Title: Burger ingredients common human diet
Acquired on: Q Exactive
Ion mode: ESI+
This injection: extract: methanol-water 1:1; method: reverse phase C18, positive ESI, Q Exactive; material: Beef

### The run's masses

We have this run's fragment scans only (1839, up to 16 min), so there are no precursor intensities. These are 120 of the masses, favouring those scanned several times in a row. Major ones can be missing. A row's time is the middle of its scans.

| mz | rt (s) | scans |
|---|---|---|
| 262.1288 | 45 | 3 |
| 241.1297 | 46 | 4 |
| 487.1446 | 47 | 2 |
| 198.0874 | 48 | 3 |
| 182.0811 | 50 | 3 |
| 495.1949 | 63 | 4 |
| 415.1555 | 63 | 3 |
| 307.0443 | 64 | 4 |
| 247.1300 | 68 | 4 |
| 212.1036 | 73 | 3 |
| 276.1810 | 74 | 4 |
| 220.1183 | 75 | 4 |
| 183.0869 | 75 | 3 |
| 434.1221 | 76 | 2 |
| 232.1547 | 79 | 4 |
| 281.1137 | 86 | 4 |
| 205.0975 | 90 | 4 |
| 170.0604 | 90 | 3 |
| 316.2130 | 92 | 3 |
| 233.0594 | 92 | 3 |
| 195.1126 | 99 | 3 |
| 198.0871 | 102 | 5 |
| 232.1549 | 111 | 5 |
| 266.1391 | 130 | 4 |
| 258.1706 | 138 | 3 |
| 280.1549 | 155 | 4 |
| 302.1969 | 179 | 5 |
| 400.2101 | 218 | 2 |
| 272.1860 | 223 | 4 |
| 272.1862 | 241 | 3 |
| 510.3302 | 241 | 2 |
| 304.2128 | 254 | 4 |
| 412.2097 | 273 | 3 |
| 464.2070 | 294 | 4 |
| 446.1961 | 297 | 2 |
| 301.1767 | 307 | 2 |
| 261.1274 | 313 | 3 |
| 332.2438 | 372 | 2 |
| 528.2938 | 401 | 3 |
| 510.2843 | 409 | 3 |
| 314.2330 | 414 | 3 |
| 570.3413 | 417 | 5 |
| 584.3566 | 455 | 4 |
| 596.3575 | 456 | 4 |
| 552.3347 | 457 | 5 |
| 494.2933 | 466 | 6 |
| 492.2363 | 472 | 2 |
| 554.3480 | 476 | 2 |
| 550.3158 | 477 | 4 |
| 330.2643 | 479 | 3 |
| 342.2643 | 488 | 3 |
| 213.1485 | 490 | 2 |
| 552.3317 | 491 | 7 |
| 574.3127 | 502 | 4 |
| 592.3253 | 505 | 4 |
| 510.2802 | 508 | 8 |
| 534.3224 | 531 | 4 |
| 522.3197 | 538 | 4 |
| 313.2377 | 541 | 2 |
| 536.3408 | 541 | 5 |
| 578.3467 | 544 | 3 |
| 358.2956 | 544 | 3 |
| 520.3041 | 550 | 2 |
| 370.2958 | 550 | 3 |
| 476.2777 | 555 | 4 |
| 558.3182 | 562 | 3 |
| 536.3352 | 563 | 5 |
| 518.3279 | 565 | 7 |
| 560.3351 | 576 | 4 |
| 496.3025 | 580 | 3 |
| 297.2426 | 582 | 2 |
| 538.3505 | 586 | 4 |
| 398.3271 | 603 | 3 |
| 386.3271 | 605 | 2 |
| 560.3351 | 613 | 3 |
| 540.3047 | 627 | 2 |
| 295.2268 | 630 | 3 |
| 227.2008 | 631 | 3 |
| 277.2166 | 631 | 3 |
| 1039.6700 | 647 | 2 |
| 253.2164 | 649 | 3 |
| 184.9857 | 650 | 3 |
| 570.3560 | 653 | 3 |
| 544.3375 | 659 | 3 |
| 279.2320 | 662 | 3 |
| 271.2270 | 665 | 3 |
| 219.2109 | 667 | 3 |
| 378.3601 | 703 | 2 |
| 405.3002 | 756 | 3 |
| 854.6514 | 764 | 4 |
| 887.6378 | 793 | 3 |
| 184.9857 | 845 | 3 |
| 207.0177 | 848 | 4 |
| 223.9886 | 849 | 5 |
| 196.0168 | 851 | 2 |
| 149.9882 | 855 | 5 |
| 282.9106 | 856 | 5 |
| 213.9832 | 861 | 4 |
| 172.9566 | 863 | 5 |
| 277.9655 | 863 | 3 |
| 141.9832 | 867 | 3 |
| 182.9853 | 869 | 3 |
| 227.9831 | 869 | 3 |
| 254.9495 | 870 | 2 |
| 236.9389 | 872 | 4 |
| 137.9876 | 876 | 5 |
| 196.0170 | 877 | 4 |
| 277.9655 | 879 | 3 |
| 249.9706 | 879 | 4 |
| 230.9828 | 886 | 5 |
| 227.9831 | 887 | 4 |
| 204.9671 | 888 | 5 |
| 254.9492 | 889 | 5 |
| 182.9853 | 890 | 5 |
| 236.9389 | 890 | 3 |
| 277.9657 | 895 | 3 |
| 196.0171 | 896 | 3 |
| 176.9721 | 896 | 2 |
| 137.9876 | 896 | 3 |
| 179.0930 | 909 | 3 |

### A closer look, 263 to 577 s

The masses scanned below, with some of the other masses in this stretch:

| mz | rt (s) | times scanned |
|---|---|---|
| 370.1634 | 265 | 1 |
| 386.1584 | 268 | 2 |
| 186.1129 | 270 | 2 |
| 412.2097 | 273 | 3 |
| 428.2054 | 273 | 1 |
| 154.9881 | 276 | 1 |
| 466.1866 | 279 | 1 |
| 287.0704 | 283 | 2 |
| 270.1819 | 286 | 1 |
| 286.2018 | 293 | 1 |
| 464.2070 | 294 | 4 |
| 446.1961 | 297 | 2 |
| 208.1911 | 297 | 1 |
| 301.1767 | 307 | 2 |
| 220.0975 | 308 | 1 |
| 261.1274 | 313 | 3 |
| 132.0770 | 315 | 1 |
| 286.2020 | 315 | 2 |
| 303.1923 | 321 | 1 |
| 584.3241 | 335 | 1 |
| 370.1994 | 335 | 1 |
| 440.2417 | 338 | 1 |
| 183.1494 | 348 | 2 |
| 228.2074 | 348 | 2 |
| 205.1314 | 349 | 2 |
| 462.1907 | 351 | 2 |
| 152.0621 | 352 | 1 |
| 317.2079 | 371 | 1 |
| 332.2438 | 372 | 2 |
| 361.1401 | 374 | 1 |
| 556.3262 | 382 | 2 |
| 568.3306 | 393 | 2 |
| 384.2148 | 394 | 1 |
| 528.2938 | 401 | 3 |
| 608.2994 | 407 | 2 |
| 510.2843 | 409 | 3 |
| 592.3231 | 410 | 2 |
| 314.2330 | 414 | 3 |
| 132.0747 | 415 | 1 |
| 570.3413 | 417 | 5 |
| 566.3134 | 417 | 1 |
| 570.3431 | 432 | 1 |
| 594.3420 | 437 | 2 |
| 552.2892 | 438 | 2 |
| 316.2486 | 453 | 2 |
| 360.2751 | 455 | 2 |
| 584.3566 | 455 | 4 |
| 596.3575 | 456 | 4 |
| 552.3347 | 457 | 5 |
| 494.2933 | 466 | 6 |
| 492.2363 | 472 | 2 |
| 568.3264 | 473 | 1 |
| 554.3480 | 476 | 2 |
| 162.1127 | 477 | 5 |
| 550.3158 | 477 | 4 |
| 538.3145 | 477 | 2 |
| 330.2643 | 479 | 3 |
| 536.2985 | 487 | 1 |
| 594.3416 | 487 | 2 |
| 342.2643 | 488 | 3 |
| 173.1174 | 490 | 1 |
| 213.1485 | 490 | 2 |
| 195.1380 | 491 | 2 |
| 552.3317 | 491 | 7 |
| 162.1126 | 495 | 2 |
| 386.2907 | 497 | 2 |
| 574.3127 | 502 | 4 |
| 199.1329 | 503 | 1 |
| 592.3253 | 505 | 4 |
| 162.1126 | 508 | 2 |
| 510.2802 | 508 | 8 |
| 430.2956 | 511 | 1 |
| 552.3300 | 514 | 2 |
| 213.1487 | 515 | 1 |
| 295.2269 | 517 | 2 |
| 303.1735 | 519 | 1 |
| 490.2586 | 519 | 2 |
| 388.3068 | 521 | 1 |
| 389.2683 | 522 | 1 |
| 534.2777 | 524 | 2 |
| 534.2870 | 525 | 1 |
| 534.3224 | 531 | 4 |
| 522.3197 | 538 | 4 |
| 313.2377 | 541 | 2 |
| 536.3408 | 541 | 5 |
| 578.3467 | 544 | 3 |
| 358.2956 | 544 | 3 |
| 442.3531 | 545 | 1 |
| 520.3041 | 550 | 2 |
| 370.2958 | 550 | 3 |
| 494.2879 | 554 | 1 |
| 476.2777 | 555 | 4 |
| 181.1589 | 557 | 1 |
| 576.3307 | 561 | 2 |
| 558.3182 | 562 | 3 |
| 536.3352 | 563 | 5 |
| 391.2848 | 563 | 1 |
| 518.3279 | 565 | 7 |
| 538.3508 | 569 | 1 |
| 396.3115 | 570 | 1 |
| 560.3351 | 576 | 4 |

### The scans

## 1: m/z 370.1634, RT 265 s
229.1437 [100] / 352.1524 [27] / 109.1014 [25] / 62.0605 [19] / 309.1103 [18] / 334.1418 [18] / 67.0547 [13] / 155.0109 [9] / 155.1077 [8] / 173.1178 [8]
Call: A weak lead: LPE 9:1;O, C14H28NO8P, [M+H]+. Estimated probability 0.92.
Peak assignments:
352.1524 C14H27NO7P+ (H2O lost)
334.1418 C14H25NO6P+ (2 H2O lost)
309.1103 C12H22O7P+ (C2H7NO lost)
229.1437 C12H21O4+ (C2H8NO4P lost)
173.1178 C9H17O3+ (C5H12NO5P lost)
155.1077 C9H15O2+
155.0109 C3H8O5P+
109.1014 C8H13+
67.0547 C5H7+
62.0605 C2H8NO+

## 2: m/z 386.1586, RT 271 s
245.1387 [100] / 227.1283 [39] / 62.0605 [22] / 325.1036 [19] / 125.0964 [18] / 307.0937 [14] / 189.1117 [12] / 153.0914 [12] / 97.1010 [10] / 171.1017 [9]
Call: A weak lead: LPE 9:1;O2, C14H28NO9P, [M+H]+. Estimated probability 0.79.
Peak assignments:
307.0937 C12H20O7P+
245.1387 C12H21O5+ (C2H8NO4P lost)
227.1283 C12H19O4+
189.1117 C9H17O4+ (C5H12NO5P lost)
171.1017 C9H15O3+
153.0914 C9H13O2+
125.0964 C8H13O+
97.1010 C7H13+
62.0605 C2H8NO+

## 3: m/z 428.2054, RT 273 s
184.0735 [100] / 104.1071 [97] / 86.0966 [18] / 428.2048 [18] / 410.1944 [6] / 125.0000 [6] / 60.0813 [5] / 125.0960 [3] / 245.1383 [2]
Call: Likely the lipid LPC 9:1;O2 (C17H34NO9P, [M+H]+). Estimated probability 0.78.
Peak assignments:
428.2048 precursor
410.1944 C17H33NO8P+ (H2O lost)
184.0735 C5H15NO4P+
125.0000 C2H6O4P+
104.1071 C5H14NO+
86.0966 C5H12N+
60.0813 C3H10N+

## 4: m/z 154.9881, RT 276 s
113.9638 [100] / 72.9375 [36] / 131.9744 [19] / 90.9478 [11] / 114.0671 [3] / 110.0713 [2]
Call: Likely inorganic or metal-containing ion. Estimated probability 0.80.

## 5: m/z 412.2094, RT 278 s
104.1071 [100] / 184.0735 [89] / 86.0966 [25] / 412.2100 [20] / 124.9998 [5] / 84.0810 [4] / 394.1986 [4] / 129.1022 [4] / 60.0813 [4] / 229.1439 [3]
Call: A weak lead: LPC 9:1;O, C17H34NO8P, [M+H]+. Estimated probability 0.76.
Peak assignments:
412.2100 precursor
184.0735 C5H15NO4P+
124.9998 C2H6O4P+
104.1071 C5H14NO+
86.0966 C5H12N+
84.0810 C5H10N+

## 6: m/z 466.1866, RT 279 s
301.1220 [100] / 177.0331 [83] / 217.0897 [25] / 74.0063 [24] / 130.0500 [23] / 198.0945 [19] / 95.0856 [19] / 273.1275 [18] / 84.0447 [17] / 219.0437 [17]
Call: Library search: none. Ranked ion formulas (unconfirmed): C18H32N3O9S+, score 0.12. Low-mass fragments fit 130.0500 C5H8NO3+, 95.0856 C7H11+, 84.0447 C4H6NO+.

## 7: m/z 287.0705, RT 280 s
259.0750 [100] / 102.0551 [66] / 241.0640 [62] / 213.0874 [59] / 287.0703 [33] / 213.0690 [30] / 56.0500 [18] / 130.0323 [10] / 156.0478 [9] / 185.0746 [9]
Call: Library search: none. Ranked ion formulas (unconfirmed): C11H15N2O5S+, score 0.78. If right, neutral C11H14N2O5S, [M+H]+. Under C11H15N2O5S+: fragment formulas: 259.0750 C10H15N2O4S+, 241.0640 C10H13N2O3S+, 213.0874 C9H13N2O4+, 213.0690 C9H13N2O2S+, 185.0746 C8H13N2OS+, 156.0478 C7H10NOS+, 130.0323 C5H8NOS+, 102.0551 C4H8NO2+, 56.0500 C3H6N+. Neutral losses: CO to 259.0750, CH2O2 to 241.0640, C2H2O3 to 213.0690.

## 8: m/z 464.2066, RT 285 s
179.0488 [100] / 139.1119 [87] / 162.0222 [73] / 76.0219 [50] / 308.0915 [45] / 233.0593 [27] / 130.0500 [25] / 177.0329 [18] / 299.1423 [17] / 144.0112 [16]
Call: [M+H]+ of C19H33N3O8S. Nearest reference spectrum 4-hydroxynonenal glutathione, CCCCCC(O)C(CC=O)SCC(NC(=O)CCC(N)C(=O)O)C(=O)NCC(=O)O; the fit is partial, so an isomer is as likely. (Carboxylic acids and derivatives).
Peak assignments:
308.0915 C10H18N3O6S+ (C9H16O2 lost)
162.0222 C5H8NO3S+
139.1119 C9H15O+
130.0500 C5H8NO3+
76.0219 C2H6NS+

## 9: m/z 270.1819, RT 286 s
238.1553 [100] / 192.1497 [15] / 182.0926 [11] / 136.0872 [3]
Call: C13H24N3O3+; most likely C13H23N3O3 as [M+H]+. No structure assigned. Estimated probability 0.71.
Peak assignments:
238.1553 C12H20N3O2+ (CH4O lost)
192.1497 C11H18N3+ (C2H6O3 lost)
182.0926 C8H12N3O2+ (C5H12O lost)

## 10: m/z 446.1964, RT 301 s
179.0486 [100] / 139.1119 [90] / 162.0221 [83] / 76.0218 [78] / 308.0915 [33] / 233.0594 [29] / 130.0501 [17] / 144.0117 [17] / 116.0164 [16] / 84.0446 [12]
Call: This mass peaks at the same time as that of scan 8, and together they fit one molecule, C19H33N3O8S, as [M+H]+ there and [M+H-H2O]+ here. That would make the ion C19H32N3O7S+.
Chance of each structure:
GSHNA, CCCCCC1OC(O)CC1SCC(NC(=O)CCC(N)C(=O)O)C(=O)NCC(=O)O as [M+H-H2O]+ (0.06)
CCCCC=CC(CC=O)SCC(NC(=O)CCC(N)C(=O)O)C(=O)NCC(=O)O as [M+H]+ (0.04)
4-hydroxynonenal glutathione, CCCCCC(O)C(CC=O)SCC(NC(=O)CCC(N)C(=O)O)C(=O)NCC(=O)O as [M+H-H2O]+ (0.03)
something else (0.87)
Peak assignments:
308.0915 C10H18N3O6S+ (C9H14O lost)
162.0221 C5H8NO3S+
144.0117 C5H6NO2S+
139.1119 C9H15O+
130.0501 C5H8NO3+
116.0164 C4H6NOS+
84.0446 C4H6NO+
76.0218 C2H6NS+

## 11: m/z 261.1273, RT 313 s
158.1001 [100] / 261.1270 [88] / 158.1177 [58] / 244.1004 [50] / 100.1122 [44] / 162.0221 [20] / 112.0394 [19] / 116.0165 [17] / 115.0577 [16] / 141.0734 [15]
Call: Tentatively 2-[(2-pentyl-1,3-thiazolidine-4-carbonyl)amino]acetic acid, CCCCCC1NC(C(=O)NCC(=O)O)CS1 or a related isomer (C11H20N2O3S, [M+H]+). Estimated probability 0.66. Class: Carboxylic acids and derivatives.
Peak assignments:
261.1270 precursor
244.1004 C11H18NO3S+ (NH3 lost)
162.0221 C5H8NO3S+ (C6H13N lost)
158.1177 C8H16NO2+ (C3H5NOS lost)
158.1001 C8H16NS+ (C3H5NO3 lost)
141.0734 C8H13S+ (C3H8N2O3 lost)
116.0165 C4H6NOS+ (C7H15NO2 lost)
115.0577 C6H11S+ (C5H10N2O3 lost)
112.0394 C5H6NO2+ (C6H15NOS lost)
100.1122 C6H14N+ (C5H7NO3S lost)

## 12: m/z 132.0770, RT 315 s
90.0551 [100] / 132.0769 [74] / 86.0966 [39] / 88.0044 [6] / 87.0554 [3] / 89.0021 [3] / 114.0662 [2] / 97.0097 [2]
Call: [M+H]+ of C4H9N3O2, probably Creatine, CN(CC(=O)O)C(=N)N. Estimated probability 0.88. Class: Carboxylic acids and derivatives.
Chance of each structure for C4H9N3O2 [M+H]+:
Creatine, CN(CC(=O)O)C(=N)N (0.88)
something else (0.12)
Peak assignments:
132.0769 precursor
90.0551 C3H8NO2+ (CH2N2 lost)

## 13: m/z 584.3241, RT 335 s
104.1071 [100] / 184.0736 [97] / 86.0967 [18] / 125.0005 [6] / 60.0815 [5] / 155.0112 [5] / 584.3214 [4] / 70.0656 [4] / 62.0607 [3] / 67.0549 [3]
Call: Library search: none. No confident formula. Low-mass fragments fit 104.1071 C5H14NO+, 86.0967 C5H12N+.

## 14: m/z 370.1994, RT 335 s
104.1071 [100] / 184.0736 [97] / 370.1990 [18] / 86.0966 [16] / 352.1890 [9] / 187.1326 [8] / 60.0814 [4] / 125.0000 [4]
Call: C15H33NO7P+; most likely C15H32NO7P as [M+H]+. No structure assigned. Estimated probability 0.87. Class: Glycerophospholipids.
Peak assignments:
370.1990 precursor
352.1890 C15H31NO6P+ (H2O lost)
187.1326 C10H19O3+ (C5H14NO4P lost)
184.0736 C5H15NO4P+ (C10H18O3 lost)
104.1071 C5H14NO+
86.0966 C5H12N+

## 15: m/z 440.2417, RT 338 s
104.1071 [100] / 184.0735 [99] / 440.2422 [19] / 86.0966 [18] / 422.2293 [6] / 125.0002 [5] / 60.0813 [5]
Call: A weak lead: PC 11:0, C19H38NO8P, [M+H]+. Estimated probability 0.94.
Peak assignments:
440.2422 precursor
422.2293 C19H37NO7P+ (H2O lost)
184.0735 C5H15NO4P+
125.0002 C2H6O4P+
104.1071 C5H14NO+
86.0966 C5H12N+
60.0813 C3H10N+

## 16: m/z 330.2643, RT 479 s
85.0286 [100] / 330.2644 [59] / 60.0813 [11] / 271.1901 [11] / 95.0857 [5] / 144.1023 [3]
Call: acylcarnitine; CAR 11:0; C18H35NO4; [M+H]+.
Peak assignments:
330.2644 precursor
271.1901 C15H27O4+ (C3H9N lost)
95.0857 C7H11+
85.0286 C4H5O2+
60.0813 C3H10N+

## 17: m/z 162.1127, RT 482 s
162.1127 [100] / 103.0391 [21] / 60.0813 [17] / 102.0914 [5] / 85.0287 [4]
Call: The ion is C7H16NO3+. Estimated probability 1.00.
Peak assignments:
162.1127 precursor
103.0391 C4H7O3+ (C3H9N lost)
102.0914 C5H12NO+ (C2H4O2 lost)
85.0287 C4H5O2+
60.0813 C3H10N+ (C4H6O3 lost)

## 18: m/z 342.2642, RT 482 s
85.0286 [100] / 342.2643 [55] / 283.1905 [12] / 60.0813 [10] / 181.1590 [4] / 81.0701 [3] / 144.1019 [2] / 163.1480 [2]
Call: Level 3: CAR 12:1 | C19H35NO4 | [M+H]+. Double-bond position and branching are not determined.
Peak assignments:
342.2643 precursor
283.1905 C16H27O4+ (C3H9N lost)
85.0286 C4H5O2+
60.0813 C3H10N+

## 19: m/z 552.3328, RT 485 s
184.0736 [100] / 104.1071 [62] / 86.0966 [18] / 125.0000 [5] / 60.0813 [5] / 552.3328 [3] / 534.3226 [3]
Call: The ion is C26H51NO9P+. Estimated probability 0.95. Class: Glycerophospholipids.
Peak assignments:
552.3328 precursor
184.0736 C5H15NO4P+
125.0000 C2H6O4P+
104.1071 C5H14NO+
86.0966 C5H12N+
60.0813 C3H10N+

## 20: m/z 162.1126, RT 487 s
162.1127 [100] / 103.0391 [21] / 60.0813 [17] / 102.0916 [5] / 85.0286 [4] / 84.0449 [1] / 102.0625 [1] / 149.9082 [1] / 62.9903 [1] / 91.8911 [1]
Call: The ion is C7H16NO3+. Estimated probability 1.00.
Peak assignments:
162.1127 precursor
103.0391 C4H7O3+ (C3H9N lost)
102.0916 C5H12NO+ (C2H4O2 lost)
85.0286 C4H5O2+
60.0813 C3H10N+ (C4H6O3 lost)

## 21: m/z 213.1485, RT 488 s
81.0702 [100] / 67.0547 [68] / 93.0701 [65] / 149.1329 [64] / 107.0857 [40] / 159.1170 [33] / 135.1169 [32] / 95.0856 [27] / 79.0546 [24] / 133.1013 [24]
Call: The ion is C12H21O3+. Estimated probability 1.00.
Peak assignments:
159.1170 C12H15+ (3 H2O lost)
149.1329 C11H17+ (CH2O2 + H2O lost)
135.1169 C10H15+ (C2H6O3 lost)
133.1013 C10H13+
107.0857 C8H11+ (C4H10O3 lost)
95.0856 C7H11+ (C5H10O3 lost)
93.0701 C7H9+ (C5H12O3 lost)
81.0702 C6H9+ (C6H12O3 lost)
79.0546 C6H7+ (C6H14O3 lost)
67.0547 C5H7+ (C7H14O3 lost)

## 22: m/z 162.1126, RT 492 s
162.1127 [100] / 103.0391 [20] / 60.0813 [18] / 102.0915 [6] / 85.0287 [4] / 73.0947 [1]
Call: The ion is C7H16NO3+. Estimated probability 1.00.
Peak assignments:
162.1127 precursor
103.0391 C4H7O3+ (C3H9N lost)
102.0915 C5H12NO+ (C2H4O2 lost)
85.0287 C4H5O2+
60.0813 C3H10N+ (C4H6O3 lost)

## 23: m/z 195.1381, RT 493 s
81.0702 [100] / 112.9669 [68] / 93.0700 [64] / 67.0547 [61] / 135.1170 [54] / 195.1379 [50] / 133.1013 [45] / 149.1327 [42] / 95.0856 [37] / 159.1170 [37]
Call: The ion is C12H19O2+. Estimated probability 1.00.
Peak assignments:
195.1379 precursor
159.1170 C12H15+ (2 H2O lost)
149.1327 C11H17+ (CH2O2 lost)
135.1170 C10H15+ (C2H4O2 lost)
133.1013 C10H13+ (C2H6O2 lost)
95.0856 C7H11+ (C5H8O2 lost)
93.0700 C7H9+ (C5H10O2 lost)
81.0702 C6H9+ (C6H10O2 lost)
67.0547 C5H7+ (C7H12O2 lost)

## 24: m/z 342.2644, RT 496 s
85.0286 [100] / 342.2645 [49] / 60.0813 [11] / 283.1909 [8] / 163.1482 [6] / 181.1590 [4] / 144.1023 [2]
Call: Lipid: CAR 12:1 (C19H35NO4, [M+H]+).
Peak assignments:
342.2645 precursor
283.1909 C16H27O4+ (C3H9N lost)
163.1482 C12H19+ (C7H17NO4 lost)
85.0286 C4H5O2+
60.0813 C3H10N+

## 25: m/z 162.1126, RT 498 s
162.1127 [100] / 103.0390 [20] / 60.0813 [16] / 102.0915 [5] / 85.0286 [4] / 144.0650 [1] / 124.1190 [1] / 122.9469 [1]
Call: The ion is C7H16NO3+. Estimated probability 1.00.
Peak assignments:
162.1127 precursor
103.0390 C4H7O3+ (C3H9N lost)
102.0915 C5H12NO+ (C2H4O2 lost)
85.0286 C4H5O2+
60.0813 C3H10N+ (C4H6O3 lost)

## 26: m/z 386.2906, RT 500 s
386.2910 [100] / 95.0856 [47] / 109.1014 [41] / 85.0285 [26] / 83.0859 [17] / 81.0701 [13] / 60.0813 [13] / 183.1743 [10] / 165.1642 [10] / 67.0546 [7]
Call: Lipid: CAR 14:1;O (C21H39NO5, [M+H]+).
Peak assignments:
386.2910 precursor
183.1743 C12H23O+
165.1642 C12H21+
109.1014 C8H13+
95.0856 C7H11+
85.0285 C4H5O2+
83.0859 C6H11+
81.0701 C6H9+
67.0546 C5H7+
60.0813 C3H10N+

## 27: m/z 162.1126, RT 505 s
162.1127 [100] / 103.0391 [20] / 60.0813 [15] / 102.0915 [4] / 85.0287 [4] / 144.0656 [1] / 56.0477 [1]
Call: The ion is C7H16NO3+. Estimated probability 1.00.
Peak assignments:
162.1127 precursor
103.0391 C4H7O3+ (C3H9N lost)
102.0915 C5H12NO+ (C2H4O2 lost)
85.0287 C4H5O2+
60.0813 C3H10N+ (C4H6O3 lost)

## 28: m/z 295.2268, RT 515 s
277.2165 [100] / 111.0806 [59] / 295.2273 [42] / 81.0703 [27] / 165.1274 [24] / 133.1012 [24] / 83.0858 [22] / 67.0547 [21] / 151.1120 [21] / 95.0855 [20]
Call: The ion is C18H31O3+. Estimated probability 1.00.
Peak assignments:
295.2273 precursor
277.2165 C18H29O2+ (H2O lost)
165.1274 C11H17O+ (C7H14O2 lost)
151.1120 C10H15O+ (C8H16O2 lost)
133.1012 C10H13+ (C8H18O3 lost)
111.0806 C7H11O+ (C11H20O2 lost)
95.0855 C7H11+
83.0858 C6H11+
81.0703 C6H9+
67.0547 C5H7+

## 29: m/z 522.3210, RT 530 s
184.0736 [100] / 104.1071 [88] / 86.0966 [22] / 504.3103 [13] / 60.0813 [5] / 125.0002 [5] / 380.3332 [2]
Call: Level 4: C32H44NO5+.
Peak assignments:
504.3103 C32H42NO4+ (H2O lost)
104.1071 C5H14NO+
86.0966 C5H12N+
60.0813 C3H10N+

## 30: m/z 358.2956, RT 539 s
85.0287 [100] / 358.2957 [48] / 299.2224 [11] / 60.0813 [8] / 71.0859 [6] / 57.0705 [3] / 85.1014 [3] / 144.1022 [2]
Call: Lipid: CAR 13:0 (C20H39NO4, [M+H]+).
Peak assignments:
358.2957 precursor
299.2224 C17H31O4+ (C3H9N lost)
85.0287 C4H5O2+
71.0859 C5H11+
60.0813 C3H10N+

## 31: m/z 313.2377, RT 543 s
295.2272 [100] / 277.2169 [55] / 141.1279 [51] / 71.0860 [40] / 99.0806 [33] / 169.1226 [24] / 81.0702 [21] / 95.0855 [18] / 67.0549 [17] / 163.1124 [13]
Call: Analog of FA 18:2;O; mass difference +15.9949, +O. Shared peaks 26, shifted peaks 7. That gives C18H32O4 ([M+H]+). Treat the relationship as a lead only.
Peak assignments:
295.2272 C18H31O3+ (H2O lost)
277.2169 C18H29O2+ (2 H2O lost)
169.1226 C10H17O2+ (C8H16O2 lost)
163.1124 C11H15O+
99.0806 C6H11O+
95.0855 C7H11+
81.0702 C6H9+
71.0860 C5H11+
67.0549 C5H7+

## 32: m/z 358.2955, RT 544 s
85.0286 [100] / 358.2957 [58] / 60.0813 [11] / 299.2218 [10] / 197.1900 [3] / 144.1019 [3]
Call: acylcarnitine; CAR 13:0; C20H39NO4; [M+H]+. Branching and the place of the chain on the backbone are not determined.
Peak assignments:
358.2957 precursor
299.2218 C17H31O4+ (C3H9N lost)
85.0286 C4H5O2+
60.0813 C3H10N+

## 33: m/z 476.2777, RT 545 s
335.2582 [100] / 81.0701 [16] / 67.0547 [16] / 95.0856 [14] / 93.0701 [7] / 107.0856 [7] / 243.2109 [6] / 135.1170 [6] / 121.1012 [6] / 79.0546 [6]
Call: Fragments are those of a lysophosphatidylethanolamine. Mass fits LPE 18:3, C23H42NO7P, as [M+H]+.
Peak assignments:
335.2582 C21H35O3+ (C2H8NO4P lost)
243.2109 C18H27+
135.1170 C10H15+
121.1012 C9H13+
107.0856 C8H11+
95.0856 C7H11+
93.0701 C7H9+
81.0701 C6H9+
79.0546 C6H7+
67.0547 C5H7+

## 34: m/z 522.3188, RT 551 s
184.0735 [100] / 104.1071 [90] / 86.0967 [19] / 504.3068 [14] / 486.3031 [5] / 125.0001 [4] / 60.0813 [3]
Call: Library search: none. Ranked ion formulas (unconfirmed): C23H50NNaO8P+, score 0.14. Low-mass fragments fit 104.1071 C5H14NO+, 86.0967 C5H12N+.

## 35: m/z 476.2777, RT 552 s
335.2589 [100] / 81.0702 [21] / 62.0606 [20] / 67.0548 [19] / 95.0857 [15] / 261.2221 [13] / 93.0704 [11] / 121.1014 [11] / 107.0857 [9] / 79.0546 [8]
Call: Level 3: LPE 18:3 | C23H42NO7P | [M+H]+.
Peak assignments:
335.2589 C21H35O3+ (C2H8NO4P lost)
261.2221 C18H29O+
121.1014 C9H13+
107.0857 C8H11+
95.0857 C7H11+
93.0704 C7H9+
81.0702 C6H9+
79.0546 C6H7+
67.0548 C5H7+
62.0606 C2H8NO+

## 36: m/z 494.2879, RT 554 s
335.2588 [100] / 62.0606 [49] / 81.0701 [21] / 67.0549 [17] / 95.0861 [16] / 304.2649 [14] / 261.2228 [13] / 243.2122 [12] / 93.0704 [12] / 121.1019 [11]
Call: A weak lead: LPE 18:2;O, C23H44NO8P, [M+H]+. Estimated probability 0.71.
Peak assignments:
335.2588 C21H35O3+
304.2649 C20H34NO+
121.1019 C9H13+
95.0861 C7H11+
93.0704 C7H9+
81.0701 C6H9+
67.0549 C5H7+
62.0606 C2H8NO+

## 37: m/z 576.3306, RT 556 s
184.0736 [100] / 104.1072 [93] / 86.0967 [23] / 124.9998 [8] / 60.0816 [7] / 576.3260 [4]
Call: C28H51NO9P+; most likely C28H50NO9P as [M+H]+. No structure assigned. Estimated probability 0.98. Class: Glycerophospholipids.
Peak assignments:
576.3260 precursor
184.0736 C5H15NO4P+
124.9998 C2H6O4P+
104.1072 C5H14NO+
86.0967 C5H12N+
60.0816 C3H10N+

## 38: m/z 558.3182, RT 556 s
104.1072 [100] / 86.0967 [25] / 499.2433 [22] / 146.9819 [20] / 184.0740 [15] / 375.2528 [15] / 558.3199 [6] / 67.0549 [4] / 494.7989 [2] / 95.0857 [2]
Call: Elutes with scan 37, and together they fit one molecule, C28H50NO9P, as [M+H]+ there and [M+H-H2O]+ here. Going by this scan only: C26H50NNaO8P+; most likely C26H50NO8P as [M+Na]+. No structure assigned. Estimated probability 0.97. Class: Glycerophospholipids.
Peak assignments:
558.3199 precursor
499.2433 C23H41NaO8P+ (C3H9N lost)
375.2528 C23H35O4+
146.9819 C2H5NaO4P+
104.1072 C5H14NO+
86.0967 C5H12N+

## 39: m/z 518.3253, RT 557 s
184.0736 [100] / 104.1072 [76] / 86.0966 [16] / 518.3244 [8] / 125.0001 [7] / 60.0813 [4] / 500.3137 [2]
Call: LPC 18:3, C26H48NO7P, [M+H]+; lysophosphatidylcholine by its class-specific fragments. The chain is known only by its carbons and double bonds.
Peak assignments:
518.3244 precursor
184.0736 C5H15NO4P+
125.0001 C2H6O4P+
104.1072 C5H14NO+
86.0966 C5H12N+
60.0813 C3H10N+

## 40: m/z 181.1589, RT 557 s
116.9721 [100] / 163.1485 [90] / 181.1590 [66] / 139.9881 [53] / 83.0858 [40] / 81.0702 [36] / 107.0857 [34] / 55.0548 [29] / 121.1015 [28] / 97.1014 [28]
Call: The ion is C12H21O+. Estimated probability 1.00.
Peak assignments:
181.1590 precursor
163.1485 C12H19+ (H2O lost)
121.1015 C9H13+ (C3H8O lost)
107.0857 C8H11+ (C4H10O lost)
97.1014 C7H13+ (C5H8O lost)
83.0858 C6H11+ (C6H10O lost)
81.0702 C6H9+ (C6H12O lost)
55.0548 C4H7+ (C8H14O lost)

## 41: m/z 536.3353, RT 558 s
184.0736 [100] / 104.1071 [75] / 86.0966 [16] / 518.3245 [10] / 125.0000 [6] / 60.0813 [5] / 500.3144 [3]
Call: A weak lead: LPC 18:2;O, C26H50NO8P, [M+H]+. Estimated probability 0.95.
Peak assignments:
518.3245 C26H49NO7P+ (H2O lost)
184.0736 C5H15NO4P+
125.0000 C2H6O4P+
104.1071 C5H14NO+
86.0966 C5H12N+
60.0813 C3H10N+

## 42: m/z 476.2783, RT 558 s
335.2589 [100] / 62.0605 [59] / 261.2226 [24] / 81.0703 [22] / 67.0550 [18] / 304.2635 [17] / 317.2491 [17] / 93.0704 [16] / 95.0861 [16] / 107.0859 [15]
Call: Comes out with scan 36, and the two masses fit one molecule, C23H44NO8P, as [M+H]+ there and [M+H-H2O]+ here. Without that clue: Lipid: LPE 18:3 (C23H42NO7P, [M+H]+). Double-bond position and branching are not determined.
Peak assignments:
335.2589 C21H35O3+ (C2H8NO4P lost)
317.2491 C21H33O2+
304.2635 C20H34NO+ (C3H9O6P lost)
261.2226 C18H29O+
107.0859 C8H11+
95.0861 C7H11+
93.0704 C7H9+
81.0703 C6H9+
67.0550 C5H7+
62.0605 C2H8NO+

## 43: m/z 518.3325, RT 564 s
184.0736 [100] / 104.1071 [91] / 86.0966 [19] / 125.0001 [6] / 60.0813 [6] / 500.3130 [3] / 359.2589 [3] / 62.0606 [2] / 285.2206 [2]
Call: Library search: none. No confident formula. Low-mass fragments fit 104.1071 C5H14NO+, 86.0966 C5H12N+, 60.0813 C3H10N+.

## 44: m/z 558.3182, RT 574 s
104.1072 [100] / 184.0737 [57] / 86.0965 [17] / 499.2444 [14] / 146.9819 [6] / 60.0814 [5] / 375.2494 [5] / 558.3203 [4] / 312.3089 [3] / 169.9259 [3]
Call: This mass peaks at the same time as that of scan 41, and together they fit one molecule, C26H50NO8P, as [M+H]+ there and [M+Na]+ here. The ion is then C26H50NNaO8P+.
Peak assignments:
558.3203 precursor
499.2444 C23H41NaO8P+ (C3H9N lost)
146.9819 C2H5NaO4P+
104.1072 C5H14NO+
86.0965 C5H12N+
60.0814 C3H10N+

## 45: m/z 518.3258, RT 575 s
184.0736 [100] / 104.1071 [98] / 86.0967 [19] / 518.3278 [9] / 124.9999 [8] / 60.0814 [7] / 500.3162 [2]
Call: Level 3: LPC 18:3 | C26H48NO7P | [M+H]+.
Peak assignments:
518.3278 precursor
184.0736 C5H15NO4P+
124.9999 C2H6O4P+
104.1071 C5H14NO+
86.0967 C5H12N+
60.0814 C3H10N+

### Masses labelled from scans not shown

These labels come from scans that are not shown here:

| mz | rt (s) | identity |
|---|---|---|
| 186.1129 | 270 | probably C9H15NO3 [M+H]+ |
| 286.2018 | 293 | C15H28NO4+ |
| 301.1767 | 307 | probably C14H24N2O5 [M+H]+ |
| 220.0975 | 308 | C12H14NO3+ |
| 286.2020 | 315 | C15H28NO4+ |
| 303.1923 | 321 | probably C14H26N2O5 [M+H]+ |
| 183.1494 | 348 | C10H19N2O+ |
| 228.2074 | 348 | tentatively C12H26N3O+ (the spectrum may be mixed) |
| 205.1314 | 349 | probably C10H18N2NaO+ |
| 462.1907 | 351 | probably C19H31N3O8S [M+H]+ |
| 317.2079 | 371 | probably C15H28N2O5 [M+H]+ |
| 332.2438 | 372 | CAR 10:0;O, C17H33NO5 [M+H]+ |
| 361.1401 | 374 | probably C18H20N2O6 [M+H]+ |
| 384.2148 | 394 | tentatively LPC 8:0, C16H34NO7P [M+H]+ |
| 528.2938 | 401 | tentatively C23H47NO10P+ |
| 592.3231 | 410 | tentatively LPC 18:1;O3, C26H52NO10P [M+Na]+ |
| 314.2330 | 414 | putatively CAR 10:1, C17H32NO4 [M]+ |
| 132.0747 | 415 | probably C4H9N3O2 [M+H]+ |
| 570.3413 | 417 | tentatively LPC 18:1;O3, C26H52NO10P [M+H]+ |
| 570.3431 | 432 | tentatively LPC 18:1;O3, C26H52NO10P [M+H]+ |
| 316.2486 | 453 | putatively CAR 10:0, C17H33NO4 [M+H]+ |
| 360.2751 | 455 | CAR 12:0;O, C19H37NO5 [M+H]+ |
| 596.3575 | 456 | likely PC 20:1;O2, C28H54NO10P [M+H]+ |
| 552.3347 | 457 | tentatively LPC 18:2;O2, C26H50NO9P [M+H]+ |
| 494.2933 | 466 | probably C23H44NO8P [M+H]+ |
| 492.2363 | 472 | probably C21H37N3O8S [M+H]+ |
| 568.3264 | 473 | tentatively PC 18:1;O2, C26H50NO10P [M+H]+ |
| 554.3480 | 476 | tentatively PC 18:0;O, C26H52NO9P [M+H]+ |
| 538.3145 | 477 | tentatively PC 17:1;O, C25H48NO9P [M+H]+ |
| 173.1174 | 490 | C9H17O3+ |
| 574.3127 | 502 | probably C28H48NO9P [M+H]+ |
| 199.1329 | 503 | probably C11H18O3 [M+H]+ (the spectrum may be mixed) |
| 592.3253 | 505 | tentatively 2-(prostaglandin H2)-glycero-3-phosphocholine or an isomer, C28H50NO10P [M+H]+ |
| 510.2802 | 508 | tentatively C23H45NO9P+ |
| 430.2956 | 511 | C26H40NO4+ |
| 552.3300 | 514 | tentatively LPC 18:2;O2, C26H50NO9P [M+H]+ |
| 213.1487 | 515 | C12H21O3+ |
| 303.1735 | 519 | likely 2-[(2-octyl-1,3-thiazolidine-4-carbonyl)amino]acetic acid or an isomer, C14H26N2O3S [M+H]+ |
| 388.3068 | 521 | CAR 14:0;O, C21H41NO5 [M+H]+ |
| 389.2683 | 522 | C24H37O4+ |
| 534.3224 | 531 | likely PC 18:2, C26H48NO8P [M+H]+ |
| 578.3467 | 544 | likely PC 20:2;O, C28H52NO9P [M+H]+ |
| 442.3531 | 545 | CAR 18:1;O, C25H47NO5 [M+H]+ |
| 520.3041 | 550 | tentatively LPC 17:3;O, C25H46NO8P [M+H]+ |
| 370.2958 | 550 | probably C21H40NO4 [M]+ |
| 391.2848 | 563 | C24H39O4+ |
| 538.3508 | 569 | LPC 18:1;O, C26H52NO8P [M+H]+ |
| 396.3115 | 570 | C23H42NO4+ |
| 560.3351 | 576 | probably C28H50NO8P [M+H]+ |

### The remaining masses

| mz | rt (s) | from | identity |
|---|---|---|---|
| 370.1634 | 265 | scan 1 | tentatively LPE 9:1;O, C14H28NO8P [M+H]+ |
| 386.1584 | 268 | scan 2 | tentatively LPE 9:1;O2, C14H28NO9P [M+H]+ |
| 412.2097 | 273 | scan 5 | tentatively LPC 9:1;O, C17H34NO8P [M+H]+ |
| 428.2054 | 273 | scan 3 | likely LPC 9:1;O2, C17H34NO9P [M+H]+ |
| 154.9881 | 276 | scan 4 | probably an inorganic or metal-containing ion |
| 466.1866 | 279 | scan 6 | unknown |
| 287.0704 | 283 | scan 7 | unknown |
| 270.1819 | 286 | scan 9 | probably C13H23N3O3 [M+H]+ |
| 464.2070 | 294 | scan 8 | tentatively 4-hydroxynonenal glutathione or an isomer, C19H33N3O8S [M+H]+ |
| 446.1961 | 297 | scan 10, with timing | probably [M+H-H2O]+ of the molecule that gives 464.2070 (tentatively 4-hydroxynonenal glutathione or an isomer) |
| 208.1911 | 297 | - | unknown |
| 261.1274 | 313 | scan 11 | tentatively 2-[(2-pentyl-1,3-thiazolidine-4-carbonyl)amino]acetic acid or an isomer, C11H20N2O3S [M+H]+ |
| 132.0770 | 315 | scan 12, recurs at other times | likely Creatine, C4H9N3O2 [M+H]+ (perhaps background, or a peak's tail) |
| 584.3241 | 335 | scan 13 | unknown |
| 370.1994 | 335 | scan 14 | probably C15H32NO7P [M+H]+ |
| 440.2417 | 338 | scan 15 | tentatively PC 11:0, C19H38NO8P [M+H]+ |
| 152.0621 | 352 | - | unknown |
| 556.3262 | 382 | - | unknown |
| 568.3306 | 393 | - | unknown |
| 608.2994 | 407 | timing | probably [M+K]+ of the molecule that gives 592.3231 (tentatively LPC 18:1;O3) |
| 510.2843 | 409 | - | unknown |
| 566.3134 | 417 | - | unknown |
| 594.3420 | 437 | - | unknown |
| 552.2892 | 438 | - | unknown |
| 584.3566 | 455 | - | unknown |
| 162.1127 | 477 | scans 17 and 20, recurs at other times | C7H16NO3+ (perhaps background, or a peak's tail) |
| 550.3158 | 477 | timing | probably [M+H-H2O]+ of the molecule that gives 568.3264 (tentatively PC 18:1;O2) |
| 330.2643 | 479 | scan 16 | CAR 11:0, C18H35NO4 [M+H]+ |
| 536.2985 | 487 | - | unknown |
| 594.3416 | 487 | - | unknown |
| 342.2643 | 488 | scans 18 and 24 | CAR 12:1, C19H35NO4 [M+H]+ |
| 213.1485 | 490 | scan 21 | C12H21O3+ |
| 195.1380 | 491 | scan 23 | C12H19O2+ |
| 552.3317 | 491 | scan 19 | C26H51NO9P+ |
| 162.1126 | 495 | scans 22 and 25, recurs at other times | C7H16NO3+ (perhaps background, or a peak's tail) |
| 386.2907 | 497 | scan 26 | CAR 14:1;O, C21H39NO5 [M+H]+ |
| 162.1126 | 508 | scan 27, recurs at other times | C7H16NO3+ (perhaps background, or a peak's tail) |
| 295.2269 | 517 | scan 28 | C18H31O3+ |
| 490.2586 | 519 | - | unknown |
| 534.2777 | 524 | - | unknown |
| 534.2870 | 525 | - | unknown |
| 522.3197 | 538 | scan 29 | C32H44NO5+ |
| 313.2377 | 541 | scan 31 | probably C18H32O4 [M+H]+ |
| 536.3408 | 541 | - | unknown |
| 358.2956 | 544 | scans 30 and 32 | CAR 13:0, C20H39NO4 [M+H]+ |
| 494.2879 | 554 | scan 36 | tentatively LPE 18:2;O, C23H44NO8P [M+H]+ |
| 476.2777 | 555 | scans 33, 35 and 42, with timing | LPE 18:3, C23H42NO7P [M+H]+, though it may just be [M+H-H2O]+ of the molecule that gives 494.2879 (tentatively LPE 18:2;O) |
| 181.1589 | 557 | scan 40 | C12H21O+ |
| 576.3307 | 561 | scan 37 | probably C28H50NO9P [M+H]+ |
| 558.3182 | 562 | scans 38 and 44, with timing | probably [M+Na]+ of the molecule that gives 536.3352 (tentatively LPC 18:2;O) |
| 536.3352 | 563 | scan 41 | tentatively LPC 18:2;O, C26H50NO8P [M+H]+ |
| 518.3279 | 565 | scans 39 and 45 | LPC 18:3, C26H48NO7P [M+H]+ |

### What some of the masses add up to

- At 294 s, 2 masses probably come from one molecule, tentatively 4-hydroxynonenal glutathione or an isomer (C19H33N3O8S): 464.2070 [M+H]+ and 446.1961 [M+H-H2O]+.
- At 410 s, 2 masses probably come from one molecule, tentatively LPC 18:1;O3 (C26H52NO10P): 592.3231 [M+Na]+ and 608.2994 [M+K]+.
- At 473 s, 2 masses probably come from one molecule, tentatively PC 18:1;O2 (C26H50NO10P): 568.3264 [M+H]+ and 550.3158 [M+H-H2O]+.
- At 563 s, 2 masses probably come from one molecule, tentatively LPC 18:2;O (C26H50NO8P): 536.3352 [M+H]+ and 558.3182 [M+Na]+.